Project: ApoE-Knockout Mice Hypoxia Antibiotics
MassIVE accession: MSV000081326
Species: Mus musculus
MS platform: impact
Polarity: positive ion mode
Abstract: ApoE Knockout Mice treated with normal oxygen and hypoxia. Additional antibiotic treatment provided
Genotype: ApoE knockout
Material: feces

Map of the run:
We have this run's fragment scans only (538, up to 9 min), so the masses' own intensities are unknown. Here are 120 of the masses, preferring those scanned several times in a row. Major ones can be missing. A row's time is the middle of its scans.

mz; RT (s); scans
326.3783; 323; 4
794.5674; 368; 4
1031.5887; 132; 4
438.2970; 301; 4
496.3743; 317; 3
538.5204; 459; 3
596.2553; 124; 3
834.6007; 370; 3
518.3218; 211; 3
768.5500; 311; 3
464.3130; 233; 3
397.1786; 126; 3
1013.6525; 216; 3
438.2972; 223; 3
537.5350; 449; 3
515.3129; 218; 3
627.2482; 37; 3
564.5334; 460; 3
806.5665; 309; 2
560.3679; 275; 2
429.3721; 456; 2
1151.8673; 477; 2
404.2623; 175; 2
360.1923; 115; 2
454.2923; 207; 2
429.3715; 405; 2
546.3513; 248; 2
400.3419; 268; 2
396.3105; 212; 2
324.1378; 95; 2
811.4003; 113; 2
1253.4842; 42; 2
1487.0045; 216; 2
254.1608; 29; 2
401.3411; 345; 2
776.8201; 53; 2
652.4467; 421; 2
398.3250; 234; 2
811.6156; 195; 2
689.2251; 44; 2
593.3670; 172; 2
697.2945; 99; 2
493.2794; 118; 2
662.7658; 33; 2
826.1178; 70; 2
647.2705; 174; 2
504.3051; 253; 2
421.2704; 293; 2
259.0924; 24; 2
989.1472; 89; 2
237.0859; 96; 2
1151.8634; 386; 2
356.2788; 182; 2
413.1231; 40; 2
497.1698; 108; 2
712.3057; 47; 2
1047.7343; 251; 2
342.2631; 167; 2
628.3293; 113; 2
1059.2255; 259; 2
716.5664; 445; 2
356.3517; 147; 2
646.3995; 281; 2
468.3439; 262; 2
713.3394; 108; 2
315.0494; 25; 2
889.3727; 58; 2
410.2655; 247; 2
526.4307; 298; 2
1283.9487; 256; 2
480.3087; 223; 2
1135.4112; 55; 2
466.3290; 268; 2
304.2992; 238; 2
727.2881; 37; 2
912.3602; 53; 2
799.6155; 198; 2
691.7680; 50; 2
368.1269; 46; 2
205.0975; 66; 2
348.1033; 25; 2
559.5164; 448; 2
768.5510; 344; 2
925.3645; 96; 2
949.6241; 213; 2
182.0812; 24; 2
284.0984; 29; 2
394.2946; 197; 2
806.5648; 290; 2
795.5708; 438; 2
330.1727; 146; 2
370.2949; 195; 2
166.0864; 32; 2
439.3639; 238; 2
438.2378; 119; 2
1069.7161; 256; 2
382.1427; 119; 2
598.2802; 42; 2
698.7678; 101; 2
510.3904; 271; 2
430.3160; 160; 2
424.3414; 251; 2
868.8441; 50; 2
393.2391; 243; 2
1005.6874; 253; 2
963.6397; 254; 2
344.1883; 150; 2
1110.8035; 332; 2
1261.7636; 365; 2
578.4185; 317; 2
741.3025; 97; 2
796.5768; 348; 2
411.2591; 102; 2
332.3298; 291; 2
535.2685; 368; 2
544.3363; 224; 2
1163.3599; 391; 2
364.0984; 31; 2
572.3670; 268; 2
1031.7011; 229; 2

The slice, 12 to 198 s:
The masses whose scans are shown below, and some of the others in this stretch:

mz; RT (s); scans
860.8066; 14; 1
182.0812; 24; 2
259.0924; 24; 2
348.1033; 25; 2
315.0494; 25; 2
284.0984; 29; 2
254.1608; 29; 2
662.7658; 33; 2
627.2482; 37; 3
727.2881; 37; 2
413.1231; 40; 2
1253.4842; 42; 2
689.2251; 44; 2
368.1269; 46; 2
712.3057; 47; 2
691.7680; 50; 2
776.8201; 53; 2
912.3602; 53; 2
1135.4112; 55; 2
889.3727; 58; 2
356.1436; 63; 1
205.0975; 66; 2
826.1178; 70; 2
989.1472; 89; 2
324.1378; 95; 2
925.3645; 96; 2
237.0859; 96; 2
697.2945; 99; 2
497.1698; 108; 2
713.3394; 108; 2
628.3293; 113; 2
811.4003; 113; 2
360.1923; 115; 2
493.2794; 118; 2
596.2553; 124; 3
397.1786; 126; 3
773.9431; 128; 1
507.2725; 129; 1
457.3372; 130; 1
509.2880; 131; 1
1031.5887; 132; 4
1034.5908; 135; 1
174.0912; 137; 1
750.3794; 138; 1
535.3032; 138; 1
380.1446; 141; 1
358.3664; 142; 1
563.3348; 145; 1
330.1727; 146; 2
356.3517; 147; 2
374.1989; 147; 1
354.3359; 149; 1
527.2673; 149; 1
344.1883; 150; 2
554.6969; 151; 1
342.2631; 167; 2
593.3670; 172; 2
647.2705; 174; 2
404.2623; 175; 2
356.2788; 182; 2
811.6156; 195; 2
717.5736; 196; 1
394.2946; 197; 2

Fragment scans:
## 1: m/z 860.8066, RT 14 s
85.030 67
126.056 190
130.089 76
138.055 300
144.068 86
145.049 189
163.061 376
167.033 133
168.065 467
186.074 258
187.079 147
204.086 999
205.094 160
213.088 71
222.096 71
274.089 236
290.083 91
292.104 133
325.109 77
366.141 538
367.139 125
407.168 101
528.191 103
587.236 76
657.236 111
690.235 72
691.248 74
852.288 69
By mass alone: 138.055 C7H8NO2+. Formula: undetermined. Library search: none.

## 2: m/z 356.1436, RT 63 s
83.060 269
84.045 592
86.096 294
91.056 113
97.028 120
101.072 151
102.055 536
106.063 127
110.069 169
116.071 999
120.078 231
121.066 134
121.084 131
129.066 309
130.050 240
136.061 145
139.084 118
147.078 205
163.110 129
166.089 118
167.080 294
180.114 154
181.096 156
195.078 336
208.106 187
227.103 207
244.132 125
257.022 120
By mass alone: 130.050 C5H8NO3+, 129.066 C5H9N2O2+, 102.055 C4H8NO2+, 86.096 C5H12N+, 84.045 C4H6NO+, 83.060 C4H7N2+. Commonly read as 86.096 (leucine or isoleucine immonium), 84.045 (glutamate or glutamine fragment), though other structures fit. Formula: undetermined. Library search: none.

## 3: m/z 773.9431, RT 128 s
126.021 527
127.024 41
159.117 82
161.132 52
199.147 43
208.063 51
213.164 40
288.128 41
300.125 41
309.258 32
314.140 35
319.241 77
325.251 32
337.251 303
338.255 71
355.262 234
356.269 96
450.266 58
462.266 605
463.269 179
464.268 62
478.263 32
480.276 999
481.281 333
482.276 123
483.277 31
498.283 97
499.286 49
By mass alone: 161.132 C12H17+, 159.117 C12H15+. Formula: undetermined. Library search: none.

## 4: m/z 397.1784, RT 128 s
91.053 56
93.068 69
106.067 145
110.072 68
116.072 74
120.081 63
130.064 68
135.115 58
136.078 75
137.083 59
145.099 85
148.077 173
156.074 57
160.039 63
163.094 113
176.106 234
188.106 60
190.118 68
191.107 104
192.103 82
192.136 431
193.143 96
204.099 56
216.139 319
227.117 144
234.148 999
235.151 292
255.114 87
Likely formula C19H28N2O5S ([M+H]+, ion C19H29N2O5S+). This scan alone may not settle the call.
Peak assignments:
91.053 C7H7+
120.081 C8H10N+
160.039 C9H6NO2+
176.106 C11H14NO+
188.106 C12H14NO+
191.107 C12H15O2+
193.143 C9H21O4+
216.139 C14H18NO+
227.117 C14H15N2O+
234.148 C14H20NO2+

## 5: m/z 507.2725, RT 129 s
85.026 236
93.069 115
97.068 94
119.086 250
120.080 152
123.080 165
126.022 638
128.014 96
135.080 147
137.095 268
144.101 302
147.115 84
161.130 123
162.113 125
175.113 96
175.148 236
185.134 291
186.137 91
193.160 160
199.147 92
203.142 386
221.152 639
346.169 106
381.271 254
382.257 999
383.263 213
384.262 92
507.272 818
Ion formula probably C23H43N2O8S+.
Peak assignments:
93.069 C7H9+
119.086 C9H11+
120.080 C8H10N+
123.080 C8H11O+
126.022 C2H8NO3S+
135.080 C9H11O+
137.095 C9H13O+
175.148 C13H19+
199.147 C15H19+
203.142 C14H19O+
221.152 C14H21O2+
346.169 C16H28NO5S+
382.257 C21H36NO5+
507.272 C23H43N2O8S+ precursor

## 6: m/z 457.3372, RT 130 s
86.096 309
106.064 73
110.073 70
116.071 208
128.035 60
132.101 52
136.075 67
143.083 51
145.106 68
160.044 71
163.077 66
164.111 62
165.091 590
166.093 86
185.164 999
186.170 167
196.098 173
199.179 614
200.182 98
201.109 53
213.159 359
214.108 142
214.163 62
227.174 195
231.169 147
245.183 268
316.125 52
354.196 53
Likely formula C23H44N4O5 ([M+H]+, ion C23H45N4O5+).
Peak assignments:
86.096 C5H12N+
116.071 C5H10NO2+
128.035 C5H6NO3+
136.075 C8H10NO+
165.091 C10H13O2+
185.164 C10H21N2O+
196.098 C13H12N2+•
199.179 C11H23N2O+
213.159 C11H21N2O2+
214.108 C10H16NO4+
231.169 C11H23N2O3+

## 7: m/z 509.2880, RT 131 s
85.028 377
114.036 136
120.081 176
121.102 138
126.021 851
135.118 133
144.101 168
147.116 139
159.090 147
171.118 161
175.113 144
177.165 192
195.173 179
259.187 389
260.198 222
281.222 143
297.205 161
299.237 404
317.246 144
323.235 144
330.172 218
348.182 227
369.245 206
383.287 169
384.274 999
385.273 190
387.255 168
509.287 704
Likely formula C23H44N2O8S ([M+H]+, ion C23H45N2O8S+). This scan alone may not settle the call.
Possible structures for C23H44N2O8S [M+H]+ (probability):
0.18 C[N+](C)(C)CC(CC(=O)[O-])OC(=O)CCCCCCCCCCCCC(=O)NCCS(=O)(=O)O (in silico)
0.82 not listed
Peak assignments:
85.028 C4H5O2+
120.081 C8H10N+
121.102 C9H13+
135.118 C10H15+
144.101 C7H14NO2+
147.116 C11H15+
195.173 C13H23O+
281.222 C16H29N2O2+
297.205 C17H29O4+
299.237 C21H31O+
317.246 C21H33O2+
323.235 C15H35N2O3S+
330.172 C16H28NO4S+
348.182 C16H30NO5S+
369.245 C21H37O3S+
384.274 C21H38NO5+
387.255 C21H39O4S+
509.287 C23H45N2O8S+ precursor

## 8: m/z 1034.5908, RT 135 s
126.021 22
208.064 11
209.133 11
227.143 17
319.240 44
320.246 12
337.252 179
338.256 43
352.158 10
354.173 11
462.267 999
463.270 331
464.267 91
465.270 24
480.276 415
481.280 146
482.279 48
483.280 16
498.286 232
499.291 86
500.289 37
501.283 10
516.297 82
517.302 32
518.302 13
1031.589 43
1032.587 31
Ion formula probably C46H92N5O16S2+. Another ion of the same compound would help confirm this.

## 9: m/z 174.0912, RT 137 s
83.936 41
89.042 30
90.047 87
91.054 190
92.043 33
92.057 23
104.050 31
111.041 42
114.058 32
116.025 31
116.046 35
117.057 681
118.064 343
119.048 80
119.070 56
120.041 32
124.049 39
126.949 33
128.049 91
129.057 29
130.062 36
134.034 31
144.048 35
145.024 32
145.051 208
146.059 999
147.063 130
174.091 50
Ion formula probably C11H12NO+. The call may need more than this one scan.
Possible structures for C11H11NO [M+H]+ (probability):
0.11 8-ethoxyquinoline, CCOc1cccc2cccnc12
0.89 not listed
Peak assignments:
91.054 C7H7+ (loss of C4H5NO)
117.057 C8H7N+•
119.048 C8H7O+ (loss of C3H5N)
128.049 C9H6N+ (loss of C2H6O)
145.051 C9H7NO+•
146.059 C9H8NO+ (loss of C2H4)
174.091 C11H12NO+ precursor

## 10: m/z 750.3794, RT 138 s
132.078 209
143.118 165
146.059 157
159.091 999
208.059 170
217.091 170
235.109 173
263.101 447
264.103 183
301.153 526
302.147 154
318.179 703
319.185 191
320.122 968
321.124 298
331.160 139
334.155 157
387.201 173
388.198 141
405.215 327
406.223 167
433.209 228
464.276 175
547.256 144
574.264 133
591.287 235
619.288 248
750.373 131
Likely formula C38H51N7O9 ([M+H]+, ion C38H52N7O9+).
Peak assignments:
143.118 C7H15N2O+
146.059 C9H8NO+
159.091 C10H11N2+
208.059 C10H10NO4+
235.109 C12H15N2O3+
750.373 C38H52N7O9+ precursor

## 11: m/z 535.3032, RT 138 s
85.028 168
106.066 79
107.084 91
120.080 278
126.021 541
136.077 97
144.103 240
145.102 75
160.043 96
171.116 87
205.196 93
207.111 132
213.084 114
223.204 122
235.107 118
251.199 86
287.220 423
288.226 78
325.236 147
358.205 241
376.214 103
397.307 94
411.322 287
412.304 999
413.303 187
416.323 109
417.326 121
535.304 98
Likely formula C25H46N2O8S ([M+H]+, ion C25H47N2O8S+). This scan alone may not settle the call.
Possible structures for C25H46N2O8S [M+H]+ (probability):
0.16 C[N+](C)(C)CC(CC(=O)[O-])OC(=O)CCCCCCCC=CCCCCCC(=O)NCCS(=O)(=O)O (in silico)
0.84 not listed
Peak assignments:
85.028 C4H5O2+
120.080 C8H10N+
144.103 C7H14NO2+
160.043 C6H10NO2S+
171.116 C13H15+
205.196 C15H25+
223.204 C15H27O+
235.107 C12H15N2O3+
251.199 C16H27O2+
325.236 C19H33O4+
358.205 C18H32NO4S+
376.214 C18H34NO5S+
397.307 C22H41N2O4+
411.322 C23H43N2O4+
412.304 C23H42NO5+
535.304 C25H47N2O8S+ precursor

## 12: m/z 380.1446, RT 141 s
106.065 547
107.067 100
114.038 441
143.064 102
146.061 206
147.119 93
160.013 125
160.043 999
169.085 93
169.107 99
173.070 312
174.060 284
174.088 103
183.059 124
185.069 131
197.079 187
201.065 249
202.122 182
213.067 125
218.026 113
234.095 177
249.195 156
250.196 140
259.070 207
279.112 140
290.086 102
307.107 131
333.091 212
By mass alone: 106.065 C7H8N+. Formula: undetermined. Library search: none.

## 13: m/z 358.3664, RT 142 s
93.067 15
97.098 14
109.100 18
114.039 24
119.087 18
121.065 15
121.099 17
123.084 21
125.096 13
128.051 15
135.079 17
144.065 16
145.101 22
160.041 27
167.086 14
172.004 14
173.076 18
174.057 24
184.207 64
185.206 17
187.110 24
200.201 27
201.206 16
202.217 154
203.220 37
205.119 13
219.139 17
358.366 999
Ion formula C22H48NO2+; adduct and structure open. This scan alone may not settle the call.

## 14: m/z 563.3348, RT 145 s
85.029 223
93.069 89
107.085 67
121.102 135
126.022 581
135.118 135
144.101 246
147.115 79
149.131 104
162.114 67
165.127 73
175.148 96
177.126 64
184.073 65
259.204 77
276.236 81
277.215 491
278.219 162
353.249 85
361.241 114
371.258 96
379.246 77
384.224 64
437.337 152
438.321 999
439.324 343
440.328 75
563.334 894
Ion formula probably C27H51N2O8S+.
Possible structures for C27H50N2O8S [M+H]+ (probability):
0.18 C[N+](C)(C)CC(CC(=O)[O-])OC(=O)CCCCCCCC=CCCCCCCCC(=O)NCCS(=O)(=O)O (in silico)
0.82 not listed
Peak assignments:
93.069 C7H9+
107.085 C8H11+
121.102 C9H13+
126.022 C2H8NO3S+
135.118 C10H15+
144.101 C7H14NO2+
149.131 C11H17+
165.127 C11H17O+
175.148 C13H19+
177.126 C12H17O+
259.204 C18H27O+
276.236 C15H34NOS+
277.215 C18H29O2+
353.249 C21H37O2S+
361.241 C19H37O4S+
371.258 C24H35O3+
379.246 C22H35O5+
437.337 C25H45N2O4+
438.321 C25H44NO5+
563.334 C27H51N2O8S+ precursor

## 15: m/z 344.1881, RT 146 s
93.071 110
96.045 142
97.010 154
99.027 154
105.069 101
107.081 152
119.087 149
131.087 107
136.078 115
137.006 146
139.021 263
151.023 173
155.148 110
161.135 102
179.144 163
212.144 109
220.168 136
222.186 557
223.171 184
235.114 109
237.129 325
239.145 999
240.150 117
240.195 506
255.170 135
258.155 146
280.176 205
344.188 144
Ion formula probably C17H30NO4S+. This scan alone may not settle the call.
Possible structures for C17H29NO4S [M+H]+ (probability):
0.15 CCC12CC3CC(O)(C1)CC(C(=O)NCCS(=O)(=O)CC)(C3)C2
0.85 not listed
Peak assignments:
96.045 C5H6NO+
97.010 C5H5S+
99.027 C5H7S+
139.021 C7H7OS+
161.135 C9H21S+
212.144 C15H18N+
220.168 C14H22NO+
222.186 C14H24NO+
235.114 C14H19OS+
239.145 C14H23OS+
240.195 C14H26NO2+
344.188 C17H30NO4S+ precursor

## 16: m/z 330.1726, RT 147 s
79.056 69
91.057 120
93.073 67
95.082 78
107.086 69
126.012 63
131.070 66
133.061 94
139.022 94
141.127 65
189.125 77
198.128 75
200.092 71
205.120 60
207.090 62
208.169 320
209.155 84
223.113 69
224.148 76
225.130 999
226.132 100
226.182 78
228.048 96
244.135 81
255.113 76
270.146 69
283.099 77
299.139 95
Ion formula probably C16H28NO4S+. This scan alone may not settle the call.
Peak assignments:
91.057 C4H11S+
107.086 C8H11+
131.070 C6H11O3+
139.022 C7H7OS+
141.127 C9H17O+
198.128 C14H16N+
200.092 C9H14NO4+
208.169 C13H22NO+
225.130 C13H21OS+
244.135 C12H22NO2S+ (loss of C4H6O2)

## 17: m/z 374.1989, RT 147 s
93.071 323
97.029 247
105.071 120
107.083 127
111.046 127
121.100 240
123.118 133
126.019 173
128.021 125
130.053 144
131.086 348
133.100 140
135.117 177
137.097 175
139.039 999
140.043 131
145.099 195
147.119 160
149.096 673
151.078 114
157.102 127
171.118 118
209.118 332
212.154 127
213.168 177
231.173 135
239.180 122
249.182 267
By mass alone: 149.096 C10H13O+, 135.117 C10H15+, 131.086 C10H11+, 126.019 C5H4NO3+, 121.100 C9H13+, 97.029 C5H5O2+. Formula: undetermined. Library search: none.

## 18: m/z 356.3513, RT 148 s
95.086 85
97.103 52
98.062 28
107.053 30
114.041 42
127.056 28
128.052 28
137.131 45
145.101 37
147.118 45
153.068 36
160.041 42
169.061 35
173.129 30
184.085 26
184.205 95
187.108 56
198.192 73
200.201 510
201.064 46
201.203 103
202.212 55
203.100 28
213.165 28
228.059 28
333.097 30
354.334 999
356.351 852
Ion formula C22H46NO2+; adduct and structure open. This scan alone may not settle the call.

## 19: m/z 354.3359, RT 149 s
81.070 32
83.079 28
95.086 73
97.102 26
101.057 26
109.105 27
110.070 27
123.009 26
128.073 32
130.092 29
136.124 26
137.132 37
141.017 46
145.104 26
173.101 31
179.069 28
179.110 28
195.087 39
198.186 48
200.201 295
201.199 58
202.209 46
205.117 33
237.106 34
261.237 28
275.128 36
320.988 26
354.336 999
Ion formula probably C22H44NO2+.
Peak assignments:
81.070 C6H9+
95.086 C7H11+
97.102 C7H13+
137.132 C10H17+
200.201 C12H26NO+
354.336 C22H44NO2+ precursor

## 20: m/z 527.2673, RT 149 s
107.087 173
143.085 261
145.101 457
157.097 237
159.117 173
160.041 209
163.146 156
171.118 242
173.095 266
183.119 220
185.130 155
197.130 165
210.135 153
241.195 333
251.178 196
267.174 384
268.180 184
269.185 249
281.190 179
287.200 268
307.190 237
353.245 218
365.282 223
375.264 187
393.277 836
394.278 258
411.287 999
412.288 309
By mass alone: 159.117 C12H15+, 145.101 C11H13+, 143.085 C11H11+. Formula: undetermined. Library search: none.

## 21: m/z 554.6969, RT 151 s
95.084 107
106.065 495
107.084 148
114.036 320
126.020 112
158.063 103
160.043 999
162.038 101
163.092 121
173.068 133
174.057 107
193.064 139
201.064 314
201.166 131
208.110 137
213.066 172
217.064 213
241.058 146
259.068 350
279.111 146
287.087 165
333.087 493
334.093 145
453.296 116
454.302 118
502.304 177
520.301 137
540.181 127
By mass alone: 106.065 C7H8N+. Formula: undetermined. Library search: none.

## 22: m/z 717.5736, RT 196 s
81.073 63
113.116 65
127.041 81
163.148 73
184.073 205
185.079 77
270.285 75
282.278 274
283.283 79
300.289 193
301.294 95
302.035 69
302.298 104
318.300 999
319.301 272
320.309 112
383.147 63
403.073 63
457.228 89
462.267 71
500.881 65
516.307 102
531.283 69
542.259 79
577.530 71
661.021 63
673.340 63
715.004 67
By mass alone: 163.148 C12H19+. Formula: undetermined. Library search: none.

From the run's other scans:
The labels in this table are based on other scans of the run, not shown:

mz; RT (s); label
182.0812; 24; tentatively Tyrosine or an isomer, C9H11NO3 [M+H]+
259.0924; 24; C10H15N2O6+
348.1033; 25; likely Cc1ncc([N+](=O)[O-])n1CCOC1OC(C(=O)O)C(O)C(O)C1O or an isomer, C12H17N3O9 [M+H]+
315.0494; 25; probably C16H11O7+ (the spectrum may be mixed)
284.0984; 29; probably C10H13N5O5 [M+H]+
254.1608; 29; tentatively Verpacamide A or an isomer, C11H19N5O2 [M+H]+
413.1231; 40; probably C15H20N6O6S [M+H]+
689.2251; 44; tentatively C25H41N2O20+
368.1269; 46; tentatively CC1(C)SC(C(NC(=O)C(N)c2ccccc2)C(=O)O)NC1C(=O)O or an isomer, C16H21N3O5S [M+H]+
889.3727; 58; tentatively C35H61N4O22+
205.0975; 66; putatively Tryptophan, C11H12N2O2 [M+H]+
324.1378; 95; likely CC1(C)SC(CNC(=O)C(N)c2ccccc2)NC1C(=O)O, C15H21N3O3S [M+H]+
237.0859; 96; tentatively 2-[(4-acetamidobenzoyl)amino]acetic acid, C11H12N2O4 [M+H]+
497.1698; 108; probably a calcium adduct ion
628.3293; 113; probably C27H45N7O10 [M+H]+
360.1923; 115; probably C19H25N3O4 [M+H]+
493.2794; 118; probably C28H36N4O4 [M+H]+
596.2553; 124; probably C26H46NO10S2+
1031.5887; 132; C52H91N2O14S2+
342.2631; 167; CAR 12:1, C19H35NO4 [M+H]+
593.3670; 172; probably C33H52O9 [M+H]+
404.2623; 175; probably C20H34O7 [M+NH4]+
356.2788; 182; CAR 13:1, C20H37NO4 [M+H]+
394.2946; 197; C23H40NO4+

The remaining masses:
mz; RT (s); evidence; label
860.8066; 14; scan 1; unlabelled
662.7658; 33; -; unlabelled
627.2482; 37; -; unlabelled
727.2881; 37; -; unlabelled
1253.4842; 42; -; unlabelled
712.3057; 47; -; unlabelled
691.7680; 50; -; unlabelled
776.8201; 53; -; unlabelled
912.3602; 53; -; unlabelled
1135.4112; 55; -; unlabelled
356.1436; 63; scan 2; unlabelled
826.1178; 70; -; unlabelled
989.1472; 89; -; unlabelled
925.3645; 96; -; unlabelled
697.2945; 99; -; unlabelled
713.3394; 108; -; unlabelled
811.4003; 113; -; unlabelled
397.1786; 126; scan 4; probably C19H28N2O5S [M+H]+
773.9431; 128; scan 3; unlabelled
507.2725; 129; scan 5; tentatively C23H43N2O8S+
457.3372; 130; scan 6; probably C23H44N4O5 [M+H]+
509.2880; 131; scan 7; probably C23H44N2O8S [M+H]+
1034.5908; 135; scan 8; tentatively C46H92N5O16S2+
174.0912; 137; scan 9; tentatively C11H12NO+
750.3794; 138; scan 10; probably C38H51N7O9 [M+H]+
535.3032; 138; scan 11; probably C25H46N2O8S [M+H]+
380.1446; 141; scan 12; unlabelled
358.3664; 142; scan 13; probably C22H48NO2+
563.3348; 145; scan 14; tentatively C27H51N2O8S+
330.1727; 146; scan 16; tentatively C16H28NO4S+
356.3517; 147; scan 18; probably C22H46NO2+
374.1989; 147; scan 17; unlabelled
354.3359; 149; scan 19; tentatively C22H44NO2+
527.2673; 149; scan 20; unlabelled
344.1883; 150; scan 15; tentatively C17H30NO4S+
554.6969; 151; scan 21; unlabelled
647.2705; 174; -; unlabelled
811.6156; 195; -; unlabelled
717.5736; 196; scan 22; unlabelled